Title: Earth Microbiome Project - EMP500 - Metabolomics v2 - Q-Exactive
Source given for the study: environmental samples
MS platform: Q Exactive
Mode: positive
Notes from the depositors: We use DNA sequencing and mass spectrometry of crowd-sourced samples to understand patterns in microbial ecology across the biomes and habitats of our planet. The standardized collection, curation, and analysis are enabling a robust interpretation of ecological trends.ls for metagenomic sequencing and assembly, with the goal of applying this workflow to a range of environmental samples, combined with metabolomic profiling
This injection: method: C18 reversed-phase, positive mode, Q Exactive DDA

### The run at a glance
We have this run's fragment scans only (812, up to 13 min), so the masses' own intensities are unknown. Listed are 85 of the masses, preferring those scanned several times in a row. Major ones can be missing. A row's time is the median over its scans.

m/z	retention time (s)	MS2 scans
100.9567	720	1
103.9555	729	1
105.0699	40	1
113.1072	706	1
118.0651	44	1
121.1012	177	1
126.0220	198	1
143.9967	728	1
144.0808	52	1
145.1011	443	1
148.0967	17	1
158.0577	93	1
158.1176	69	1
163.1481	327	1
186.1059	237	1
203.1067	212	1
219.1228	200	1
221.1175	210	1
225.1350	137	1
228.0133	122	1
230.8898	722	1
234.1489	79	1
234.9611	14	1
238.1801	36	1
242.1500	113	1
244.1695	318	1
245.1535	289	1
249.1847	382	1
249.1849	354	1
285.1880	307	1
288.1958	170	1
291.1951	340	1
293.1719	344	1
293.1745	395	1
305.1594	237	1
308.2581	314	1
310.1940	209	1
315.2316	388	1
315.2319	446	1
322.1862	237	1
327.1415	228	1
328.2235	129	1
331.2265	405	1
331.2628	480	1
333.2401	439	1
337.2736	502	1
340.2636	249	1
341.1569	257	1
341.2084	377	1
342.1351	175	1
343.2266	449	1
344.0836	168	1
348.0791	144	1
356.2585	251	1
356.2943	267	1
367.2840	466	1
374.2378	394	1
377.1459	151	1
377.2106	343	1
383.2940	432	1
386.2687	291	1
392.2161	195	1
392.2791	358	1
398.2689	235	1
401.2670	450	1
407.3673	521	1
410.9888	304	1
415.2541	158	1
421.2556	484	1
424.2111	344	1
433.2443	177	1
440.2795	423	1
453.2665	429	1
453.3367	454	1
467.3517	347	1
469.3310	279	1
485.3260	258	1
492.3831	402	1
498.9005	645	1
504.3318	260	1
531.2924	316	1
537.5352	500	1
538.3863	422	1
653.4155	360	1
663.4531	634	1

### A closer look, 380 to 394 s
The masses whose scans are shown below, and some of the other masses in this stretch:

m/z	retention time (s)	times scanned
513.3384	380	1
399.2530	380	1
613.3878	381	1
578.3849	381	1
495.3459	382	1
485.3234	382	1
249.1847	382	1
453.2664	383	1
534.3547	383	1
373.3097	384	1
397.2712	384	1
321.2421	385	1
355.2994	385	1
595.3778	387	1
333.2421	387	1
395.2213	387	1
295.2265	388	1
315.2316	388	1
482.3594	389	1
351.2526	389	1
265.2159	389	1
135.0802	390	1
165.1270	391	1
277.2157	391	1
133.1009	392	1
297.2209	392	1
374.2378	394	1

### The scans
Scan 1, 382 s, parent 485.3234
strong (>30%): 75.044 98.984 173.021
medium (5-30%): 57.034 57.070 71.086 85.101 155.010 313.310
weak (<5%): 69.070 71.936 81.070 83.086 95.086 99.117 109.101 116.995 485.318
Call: [M+H]+ of LPG O-17:0, C23H49O8P.
Peaks:
m/z 57.034 C3H5O+
m/z 57.070 C4H9+
m/z 71.086 C5H11+
m/z 75.044 C3H7O2+
m/z 85.101 C6H13+
m/z 98.984 H4O4P+
m/z 155.010 C3H8O5P+
m/z 173.021 C3H10O6P+
m/z 313.310 C20H41O2+
m/z 485.318 C23H50O8P+ (precursor)

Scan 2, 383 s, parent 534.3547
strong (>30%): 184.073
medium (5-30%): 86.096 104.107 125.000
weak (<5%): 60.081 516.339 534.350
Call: LPC 19:2, C27H52NO7P, [M+H]+; lysophosphatidylcholine by its class-specific fragments.
Peaks:
m/z 86.096 C5H12N+
m/z 104.107 C5H14NO+
m/z 125.000 C2H6O4P+
m/z 184.073 C5H15NO4P+
m/z 534.350 C27H53NO7P+ (precursor)

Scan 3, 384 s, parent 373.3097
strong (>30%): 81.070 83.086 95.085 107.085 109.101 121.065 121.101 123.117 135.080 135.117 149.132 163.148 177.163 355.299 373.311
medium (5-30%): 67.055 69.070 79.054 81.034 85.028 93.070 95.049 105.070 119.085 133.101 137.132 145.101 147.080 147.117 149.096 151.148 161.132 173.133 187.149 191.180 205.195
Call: The ion is C25H41O2+.
Peaks:
m/z 67.055 C5H7+
m/z 69.070 C5H9+
m/z 79.054 C6H7+
m/z 81.034 C5H5O+
m/z 81.070 C6H9+
m/z 83.086 C6H11+
m/z 85.028 C4H5O2+
m/z 93.070 C7H9+
m/z 95.049 C6H7O+
m/z 95.085 C7H11+
m/z 105.070 C8H9+
m/z 107.085 C8H11+
m/z 109.101 C8H13+
m/z 119.085 C9H11+
m/z 121.065 C8H9O+
m/z 121.101 C9H13+
m/z 123.117 C9H15+
m/z 133.101 C10H13+
m/z 135.080 C9H11O+
m/z 135.117 C10H15+
m/z 137.132 C10H17+
m/z 145.101 C11H13+
m/z 147.080 C10H11O+
m/z 147.117 C11H15+
m/z 149.096 C10H13O+
m/z 149.132 C11H17+
m/z 151.148 C11H19+
m/z 161.132 C12H17+
m/z 163.148 C12H19+
m/z 173.133 C13H17+
m/z 177.163 C13H21+
m/z 187.149 C14H19+
m/z 191.180 C14H23+
m/z 205.195 C15H25+
m/z 355.299 C25H39O+ loss of H2O
m/z 373.311 C25H41O2+ (precursor)

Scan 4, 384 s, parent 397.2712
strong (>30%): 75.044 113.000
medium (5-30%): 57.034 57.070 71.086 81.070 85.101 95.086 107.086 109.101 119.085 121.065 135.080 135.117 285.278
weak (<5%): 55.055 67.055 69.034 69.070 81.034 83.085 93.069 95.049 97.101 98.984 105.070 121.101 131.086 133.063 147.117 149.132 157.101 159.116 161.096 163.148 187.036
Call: Likely formula C19H41O6P ([M+H]+, ion C19H42O6P+). Likely class: Glycerophospholipids.
Peaks:
m/z 57.034 C3H5O+
m/z 57.070 C4H9+
m/z 71.086 C5H11+
m/z 75.044 C3H7O2+
m/z 81.070 C6H9+
m/z 85.101 C6H13+
m/z 93.069 C7H9+
m/z 95.086 C7H11+
m/z 107.086 C8H11+
m/z 109.101 C8H13+
m/z 113.000 CH6O4P+
m/z 119.085 C9H11+
m/z 121.065 C8H9O+
m/z 131.086 C10H11+
m/z 135.080 C9H11O+
m/z 135.117 C10H15+
m/z 149.132 C11H17+
m/z 285.278 C18H37O2+
Possible structures for C19H41O6P [M+H]+ (probability):
CCCCCCCCCCCCCCCOCC(O)COP(=O)(O)OC (in silico) 13%
other 87%

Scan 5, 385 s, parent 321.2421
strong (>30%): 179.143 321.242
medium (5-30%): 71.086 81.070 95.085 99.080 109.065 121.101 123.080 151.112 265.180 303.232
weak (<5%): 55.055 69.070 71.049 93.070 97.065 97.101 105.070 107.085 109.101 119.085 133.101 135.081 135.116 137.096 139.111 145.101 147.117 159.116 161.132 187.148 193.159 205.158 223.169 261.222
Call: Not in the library, but it fragments like FA 18:3;O offset by +26.0157 = +C2H2. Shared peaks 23, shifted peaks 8. That gives C20H32O3 ([M+H]+). Treat the relationship as a lead only.
Peaks:
m/z 55.055 C4H7+
m/z 69.070 C5H9+
m/z 71.086 C5H11+
m/z 81.070 C6H9+
m/z 93.070 C7H9+
m/z 95.085 C7H11+
m/z 97.065 C6H9O+
m/z 97.101 C7H13+
m/z 99.080 C6H11O+
m/z 105.070 C8H9+
m/z 107.085 C8H11+
m/z 109.065 C7H9O+
m/z 109.101 C8H13+
m/z 119.085 C9H11+
m/z 121.101 C9H13+
m/z 123.080 C8H11O+
m/z 133.101 C10H13+
m/z 135.081 C9H11O+
m/z 135.116 C10H15+
m/z 137.096 C9H13O+
m/z 145.101 C11H13+
m/z 147.117 C11H15+
m/z 151.112 C10H15O+
m/z 159.116 C12H15+
m/z 161.132 C12H17+
m/z 179.143 C12H19O+
m/z 187.148 C14H19+
m/z 205.158 C14H21O+
m/z 303.232 C20H31O2+ loss of H2O
m/z 321.242 C20H33O3+ (precursor)

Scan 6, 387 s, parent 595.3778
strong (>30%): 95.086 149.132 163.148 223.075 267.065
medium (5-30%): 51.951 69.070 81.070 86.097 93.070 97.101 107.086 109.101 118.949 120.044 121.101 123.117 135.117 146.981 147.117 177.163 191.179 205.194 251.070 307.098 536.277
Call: Formula candidates: C40H51O4+, score 0.56. The first would be C40H50O4 as [M+H]+. Under C40H51O4+: fragment formulas: 307.098 C19H15O4+, 267.065 C16H11O4+, 251.070 C16H11O3+, 223.075 C15H11O2+, 205.194 C15H25+, 191.179 C14H23+, 177.163 C13H21+, 163.148 C12H19+, 149.132 C11H17+, 147.117 C11H15+, 135.117 C10H15+, 123.117 C9H15+, 121.101 C9H13+, 109.101 C8H13+, 107.086 C8H11+, 97.101 C7H13+, 95.086 C7H11+, 93.070 C7H9+, 81.070 C6H9+, 69.070 C5H9+.

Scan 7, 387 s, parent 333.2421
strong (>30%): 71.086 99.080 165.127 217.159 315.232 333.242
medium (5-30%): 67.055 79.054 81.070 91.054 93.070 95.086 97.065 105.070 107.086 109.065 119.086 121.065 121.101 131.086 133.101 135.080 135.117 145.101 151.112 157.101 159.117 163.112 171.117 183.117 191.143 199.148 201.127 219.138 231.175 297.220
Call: The ion is C21H33O3+.
Peaks:
m/z 67.055 C5H7+
m/z 71.086 C5H11+
m/z 79.054 C6H7+
m/z 81.070 C6H9+
m/z 91.054 C7H7+
m/z 93.070 C7H9+
m/z 95.086 C7H11+
m/z 97.065 C6H9O+
m/z 99.080 C6H11O+
m/z 105.070 C8H9+
m/z 107.086 C8H11+
m/z 109.065 C7H9O+
m/z 119.086 C9H11+
m/z 121.065 C8H9O+
m/z 121.101 C9H13+
m/z 131.086 C10H11+
m/z 133.101 C10H13+
m/z 135.080 C9H11O+
m/z 135.117 C10H15+
m/z 145.101 C11H13+
m/z 151.112 C10H15O+
m/z 157.101 C12H13+
m/z 159.117 C12H15+
m/z 163.112 C11H15O+
m/z 165.127 C11H17O+
m/z 171.117 C13H15+
m/z 183.117 C14H15+
m/z 191.143 C13H19O+
m/z 199.148 C15H19+
m/z 201.127 C14H17O+
m/z 217.159 C15H21O+
m/z 219.138 C14H19O2+
m/z 231.175 C16H23O+
m/z 297.220 C21H29O+ loss of 2 H2O
m/z 315.232 C21H31O2+ loss of H2O
m/z 333.242 C21H33O3+ (precursor)

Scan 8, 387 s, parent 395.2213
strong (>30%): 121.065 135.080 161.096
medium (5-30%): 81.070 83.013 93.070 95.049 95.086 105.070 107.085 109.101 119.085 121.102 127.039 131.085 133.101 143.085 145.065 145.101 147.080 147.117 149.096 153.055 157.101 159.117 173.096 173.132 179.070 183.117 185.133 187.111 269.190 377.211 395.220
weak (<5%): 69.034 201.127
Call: The ion is C25H31O4+.
Peaks:
m/z 69.034 C4H5O+
m/z 81.070 C6H9+
m/z 83.013 C4H3O2+
m/z 93.070 C7H9+
m/z 95.049 C6H7O+
m/z 95.086 C7H11+
m/z 105.070 C8H9+
m/z 107.085 C8H11+
m/z 109.101 C8H13+
m/z 119.085 C9H11+
m/z 121.065 C8H9O+
m/z 121.102 C9H13+
m/z 127.039 C6H7O3+
m/z 131.085 C10H11+
m/z 133.101 C10H13+
m/z 135.080 C9H11O+
m/z 143.085 C11H11+
m/z 145.065 C10H9O+
m/z 145.101 C11H13+
m/z 147.080 C10H11O+
m/z 147.117 C11H15+
m/z 149.096 C10H13O+
m/z 153.055 C8H9O3+
m/z 157.101 C12H13+
m/z 159.117 C12H15+
m/z 161.096 C11H13O+
m/z 173.096 C12H13O+
m/z 173.132 C13H17+
m/z 179.070 C10H11O3+
m/z 183.117 C14H15+
m/z 185.133 C14H17+
m/z 187.111 C13H15O+
m/z 201.127 C14H17O+
m/z 269.190 C19H25O+
m/z 377.211 C25H29O3+ loss of H2O
m/z 395.220 C25H31O4+ (precursor)

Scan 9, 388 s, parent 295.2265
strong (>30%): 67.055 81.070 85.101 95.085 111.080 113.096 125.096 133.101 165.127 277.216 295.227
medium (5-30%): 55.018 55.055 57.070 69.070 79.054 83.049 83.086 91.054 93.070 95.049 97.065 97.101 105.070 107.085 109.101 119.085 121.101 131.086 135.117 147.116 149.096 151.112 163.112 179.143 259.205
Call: The ion is C18H31O3+.
Peaks:
m/z 55.018 C3H3O+
m/z 55.055 C4H7+
m/z 57.070 C4H9+
m/z 67.055 C5H7+
m/z 69.070 C5H9+
m/z 79.054 C6H7+
m/z 81.070 C6H9+
m/z 83.049 C5H7O+
m/z 83.086 C6H11+
m/z 85.101 C6H13+
m/z 91.054 C7H7+
m/z 93.070 C7H9+
m/z 95.049 C6H7O+
m/z 95.085 C7H11+
m/z 97.065 C6H9O+
m/z 97.101 C7H13+
m/z 105.070 C8H9+
m/z 107.085 C8H11+
m/z 109.101 C8H13+
m/z 111.080 C7H11O+
m/z 113.096 C7H13O+
m/z 119.085 C9H11+
m/z 121.101 C9H13+
m/z 125.096 C8H13O+
m/z 131.086 C10H11+
m/z 133.101 C10H13+
m/z 135.117 C10H15+
m/z 147.116 C11H15+
m/z 149.096 C10H13O+
m/z 151.112 C10H15O+
m/z 163.112 C11H15O+
m/z 165.127 C11H17O+
m/z 179.143 C12H19O+
m/z 259.205 C18H27O+ loss of 2 H2O
m/z 277.216 C18H29O2+ loss of H2O
m/z 295.227 C18H31O3+ (precursor)
Possible structures for C18H30O3 [M+H]+ (probability):
8-(5-hexylfuran-2-yl)octanoic acid, CCCCCCc1ccc(CCCCCCCC(=O)O)o1 23%
other 77%

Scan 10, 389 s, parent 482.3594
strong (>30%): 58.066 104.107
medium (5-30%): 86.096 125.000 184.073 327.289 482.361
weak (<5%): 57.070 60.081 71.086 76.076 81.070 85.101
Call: [M+H]+ of C24H52NO6P. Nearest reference: LPC O-16:0; the fit is partial.
Peaks:
m/z 57.070 C4H9+
m/z 60.081 C3H10N+
m/z 71.086 C5H11+
m/z 85.101 C6H13+
m/z 86.096 C5H12N+
m/z 104.107 C5H14NO+
m/z 125.000 C2H6O4P+
m/z 184.073 C5H15NO4P+
m/z 482.361 C24H53NO6P+ (precursor)

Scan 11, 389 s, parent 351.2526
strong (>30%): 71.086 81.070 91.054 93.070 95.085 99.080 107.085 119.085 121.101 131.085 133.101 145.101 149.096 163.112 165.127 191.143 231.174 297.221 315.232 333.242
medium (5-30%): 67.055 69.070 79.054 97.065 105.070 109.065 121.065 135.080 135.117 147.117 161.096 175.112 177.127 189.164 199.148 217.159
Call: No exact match. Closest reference: Oxandrolone, CC12COC(=O)CC1CCC1C2CCC2(C)C1CCC2(C)O ([M+H]+ 307.2268), shifted by +44.0262 (+C2H4O). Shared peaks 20, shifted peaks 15. That gives C21H34O4 ([M+H]+). The formula is firmer than the structure.
Peaks:
m/z 67.055 C5H7+
m/z 69.070 C5H9+
m/z 79.054 C6H7+
m/z 81.070 C6H9+
m/z 91.054 C7H7+
m/z 93.070 C7H9+
m/z 95.085 C7H11+
m/z 97.065 C6H9O+
m/z 99.080 C6H11O+
m/z 105.070 C8H9+
m/z 107.085 C8H11+
m/z 109.065 C7H9O+
m/z 119.085 C9H11+
m/z 121.065 C8H9O+
m/z 121.101 C9H13+
m/z 131.085 C10H11+
m/z 133.101 C10H13+
m/z 135.080 C9H11O+
m/z 135.117 C10H15+
m/z 145.101 C11H13+
m/z 147.117 C11H15+
m/z 149.096 C10H13O+
m/z 161.096 C11H13O+
m/z 163.112 C11H15O+
m/z 165.127 C11H17O+
m/z 175.112 C12H15O+
m/z 177.127 C12H17O+
m/z 189.164 C14H21+
m/z 191.143 C13H19O+
m/z 217.159 C15H21O+
m/z 231.174 C16H23O+
m/z 297.221 C21H29O+ loss of 3 H2O
m/z 315.232 C21H31O2+ loss of 2 H2O
m/z 333.242 C21H33O3+ loss of H2O

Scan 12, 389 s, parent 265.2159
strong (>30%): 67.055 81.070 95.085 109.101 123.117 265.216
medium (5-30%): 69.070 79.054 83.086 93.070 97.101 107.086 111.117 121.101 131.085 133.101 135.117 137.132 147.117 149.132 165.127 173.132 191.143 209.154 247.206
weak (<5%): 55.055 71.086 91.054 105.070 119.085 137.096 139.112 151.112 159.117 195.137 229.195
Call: The ion is C17H29O2+.
Peaks:
m/z 55.055 C4H7+
m/z 67.055 C5H7+
m/z 69.070 C5H9+
m/z 79.054 C6H7+
m/z 81.070 C6H9+
m/z 83.086 C6H11+
m/z 93.070 C7H9+
m/z 95.085 C7H11+
m/z 97.101 C7H13+
m/z 107.086 C8H11+
m/z 109.101 C8H13+
m/z 111.117 C8H15+
m/z 119.085 C9H11+
m/z 121.101 C9H13+
m/z 123.117 C9H15+
m/z 131.085 C10H11+
m/z 133.101 C10H13+
m/z 135.117 C10H15+
m/z 137.132 C10H17+
m/z 139.112 C9H15O+
m/z 147.117 C11H15+
m/z 149.132 C11H17+
m/z 165.127 C11H17O+
m/z 191.143 C13H19O+ loss of C4H10O
m/z 195.137 C12H19O2+ loss of C5H10
m/z 209.154 C13H21O2+ loss of C4H8
m/z 229.195 C17H25+ loss of 2 H2O
m/z 247.206 C17H27O+ loss of H2O
m/z 265.216 C17H29O2+ (precursor)

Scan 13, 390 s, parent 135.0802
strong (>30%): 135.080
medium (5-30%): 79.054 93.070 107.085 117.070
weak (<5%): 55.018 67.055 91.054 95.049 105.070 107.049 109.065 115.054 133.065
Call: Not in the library, but it fragments like cinnamaldehyde (O=CC=Cc1ccccc1) offset by +2.0157 = +H2. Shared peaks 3, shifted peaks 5. Ion C9H11O+, neutral C9H10O. Reads as two more hydrogens (a reduced form). The link is tentative.
Peaks:
m/z 55.018 C3H3O+ loss of C6H8
m/z 79.054 C6H7+ loss of C3H4O
m/z 91.054 C7H7+ loss of C2H4O
m/z 93.070 C7H9+ loss of C2H2O
m/z 95.049 C6H7O+ loss of C3H4
m/z 105.070 C8H9+ loss of CH2O
m/z 107.049 C7H7O+ loss of C2H4
m/z 107.085 C8H11+ loss of CO
m/z 117.070 C9H9+ loss of H2O
m/z 135.080 C9H11O+ (precursor)

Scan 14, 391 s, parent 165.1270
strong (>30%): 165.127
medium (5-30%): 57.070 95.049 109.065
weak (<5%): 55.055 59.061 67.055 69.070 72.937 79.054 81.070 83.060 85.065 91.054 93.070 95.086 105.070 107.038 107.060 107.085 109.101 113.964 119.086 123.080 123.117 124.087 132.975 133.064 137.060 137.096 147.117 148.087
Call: The ion is C11H17O+.
Peaks:
m/z 57.070 C4H9+
m/z 67.055 C5H7+ loss of C6H10O
m/z 69.070 C5H9+ loss of C6H8O
m/z 81.070 C6H9+ loss of C5H8O
m/z 85.065 C5H9O+ loss of C6H8
m/z 93.070 C7H9+ loss of C4H8O
m/z 95.049 C6H7O+ loss of C5H10
m/z 95.086 C7H11+ loss of C4H6O
m/z 105.070 C8H9+ loss of C3H8O
m/z 109.065 C7H9O+ loss of C4H8
m/z 109.101 C8H13+ loss of C3H4O
m/z 123.080 C8H11O+ loss of C3H6
m/z 165.127 C11H17O+ (precursor)

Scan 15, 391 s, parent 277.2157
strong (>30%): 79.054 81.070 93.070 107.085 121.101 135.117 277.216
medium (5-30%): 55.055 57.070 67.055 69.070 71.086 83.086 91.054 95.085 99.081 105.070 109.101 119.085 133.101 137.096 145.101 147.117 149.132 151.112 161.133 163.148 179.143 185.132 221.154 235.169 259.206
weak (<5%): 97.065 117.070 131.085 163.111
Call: The ion is C18H29O2+.
Peaks:
m/z 55.055 C4H7+
m/z 57.070 C4H9+
m/z 67.055 C5H7+
m/z 69.070 C5H9+
m/z 71.086 C5H11+
m/z 79.054 C6H7+
m/z 81.070 C6H9+
m/z 83.086 C6H11+
m/z 91.054 C7H7+
m/z 93.070 C7H9+
m/z 95.085 C7H11+
m/z 97.065 C6H9O+
m/z 99.081 C6H11O+
m/z 105.070 C8H9+
m/z 107.085 C8H11+
m/z 109.101 C8H13+
m/z 117.070 C9H9+
m/z 119.085 C9H11+
m/z 121.101 C9H13+
m/z 131.085 C10H11+
m/z 133.101 C10H13+
m/z 135.117 C10H15+
m/z 137.096 C9H13O+
m/z 145.101 C11H13+
m/z 147.117 C11H15+
m/z 149.132 C11H17+
m/z 151.112 C10H15O+
m/z 161.133 C12H17+
m/z 163.111 C11H15O+
m/z 163.148 C12H19+
m/z 179.143 C12H19O+ loss of C6H10O
m/z 221.154 C14H21O2+ loss of C4H8
m/z 235.169 C15H23O2+ loss of C3H6
m/z 259.206 C18H27O+ loss of H2O
m/z 277.216 C18H29O2+ (precursor)

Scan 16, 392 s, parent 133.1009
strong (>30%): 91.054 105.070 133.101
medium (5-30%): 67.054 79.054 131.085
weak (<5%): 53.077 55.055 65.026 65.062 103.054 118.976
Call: The ion is C10H13+.
Peaks:
m/z 67.054 C5H7+ loss of C5H6
m/z 79.054 C6H7+ loss of C4H6
m/z 91.054 C7H7+ loss of C3H6
m/z 105.070 C8H9+ loss of C2H4
m/z 133.101 C10H13+ (precursor)

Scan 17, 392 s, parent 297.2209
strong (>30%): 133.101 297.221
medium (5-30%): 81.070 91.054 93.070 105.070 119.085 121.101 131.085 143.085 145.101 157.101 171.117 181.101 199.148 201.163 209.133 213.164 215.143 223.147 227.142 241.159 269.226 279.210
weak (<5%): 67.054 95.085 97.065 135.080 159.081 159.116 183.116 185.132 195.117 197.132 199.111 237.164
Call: The ion is C21H29O+.
Peaks:
m/z 67.054 C5H7+
m/z 81.070 C6H9+
m/z 91.054 C7H7+
m/z 93.070 C7H9+
m/z 95.085 C7H11+
m/z 97.065 C6H9O+
m/z 105.070 C8H9+
m/z 119.085 C9H11+
m/z 121.101 C9H13+
m/z 131.085 C10H11+
m/z 133.101 C10H13+
m/z 135.080 C9H11O+
m/z 143.085 C11H11+
m/z 145.101 C11H13+
m/z 157.101 C12H13+
m/z 159.081 C11H11O+
m/z 159.116 C12H15+
m/z 171.117 C13H15+
m/z 181.101 C14H13+
m/z 183.116 C14H15+
m/z 185.132 C14H17+
m/z 195.117 C15H15+
m/z 197.132 C15H17+
m/z 199.111 C14H15O+ loss of C7H14
m/z 199.148 C15H19+ loss of C6H10O
m/z 201.163 C15H21+ loss of C6H8O
m/z 209.133 C16H17+ loss of C5H12O
m/z 213.164 C16H21+ loss of C5H8O
m/z 215.143 C15H19O+ loss of C6H10
m/z 223.147 C17H19+ loss of C4H10O
m/z 227.142 C16H19O+ loss of C5H10
m/z 237.164 C18H21+ loss of C3H8O
m/z 241.159 C17H21O+ loss of C4H8
m/z 269.226 C20H29+ loss of CO
m/z 279.210 C21H27+ loss of H2O
m/z 297.221 C21H29O+ (precursor)

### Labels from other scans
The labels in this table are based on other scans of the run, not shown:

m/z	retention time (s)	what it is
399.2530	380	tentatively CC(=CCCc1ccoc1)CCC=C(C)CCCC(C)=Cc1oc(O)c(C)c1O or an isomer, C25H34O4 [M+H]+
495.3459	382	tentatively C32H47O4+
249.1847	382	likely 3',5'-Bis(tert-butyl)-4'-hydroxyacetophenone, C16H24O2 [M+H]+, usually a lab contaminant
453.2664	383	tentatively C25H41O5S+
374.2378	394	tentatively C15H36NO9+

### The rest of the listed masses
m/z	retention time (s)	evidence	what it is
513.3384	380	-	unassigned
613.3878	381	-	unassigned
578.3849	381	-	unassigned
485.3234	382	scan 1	LPG O-17:0, C23H49O8P [M+H]+
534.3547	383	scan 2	LPC 19:2, C27H52NO7P [M+H]+
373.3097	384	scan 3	C25H41O2+
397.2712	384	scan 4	probably C19H41O6P [M+H]+
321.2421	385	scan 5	probably C20H32O3 [M+H]+
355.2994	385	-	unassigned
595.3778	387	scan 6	unassigned
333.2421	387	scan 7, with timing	probably [M+H-H2O]+ of the molecule that gives 351.2526 (C21H34O4)
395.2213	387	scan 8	C25H31O4+
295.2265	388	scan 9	C18H31O3+
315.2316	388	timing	probably [M+H-2H2O]+ of the molecule that gives 351.2526 (C21H34O4)
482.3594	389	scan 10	tentatively LPC O-16:0 or an isomer, C24H52NO6P [M+H]+
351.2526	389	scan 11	probably C21H34O4 [M+H]+
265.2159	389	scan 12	C17H29O2+
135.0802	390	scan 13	C9H11O+
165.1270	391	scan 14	C11H17O+
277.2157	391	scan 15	C18H29O2+
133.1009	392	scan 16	C10H13+
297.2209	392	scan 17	C21H29O+

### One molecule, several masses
- At 389 s, 3 masses probably come from one molecule, C21H34O4: 351.2526 [M+H]+, 333.2421 [M+H-H2O]+ and 315.2316 [M+H-2H2O]+.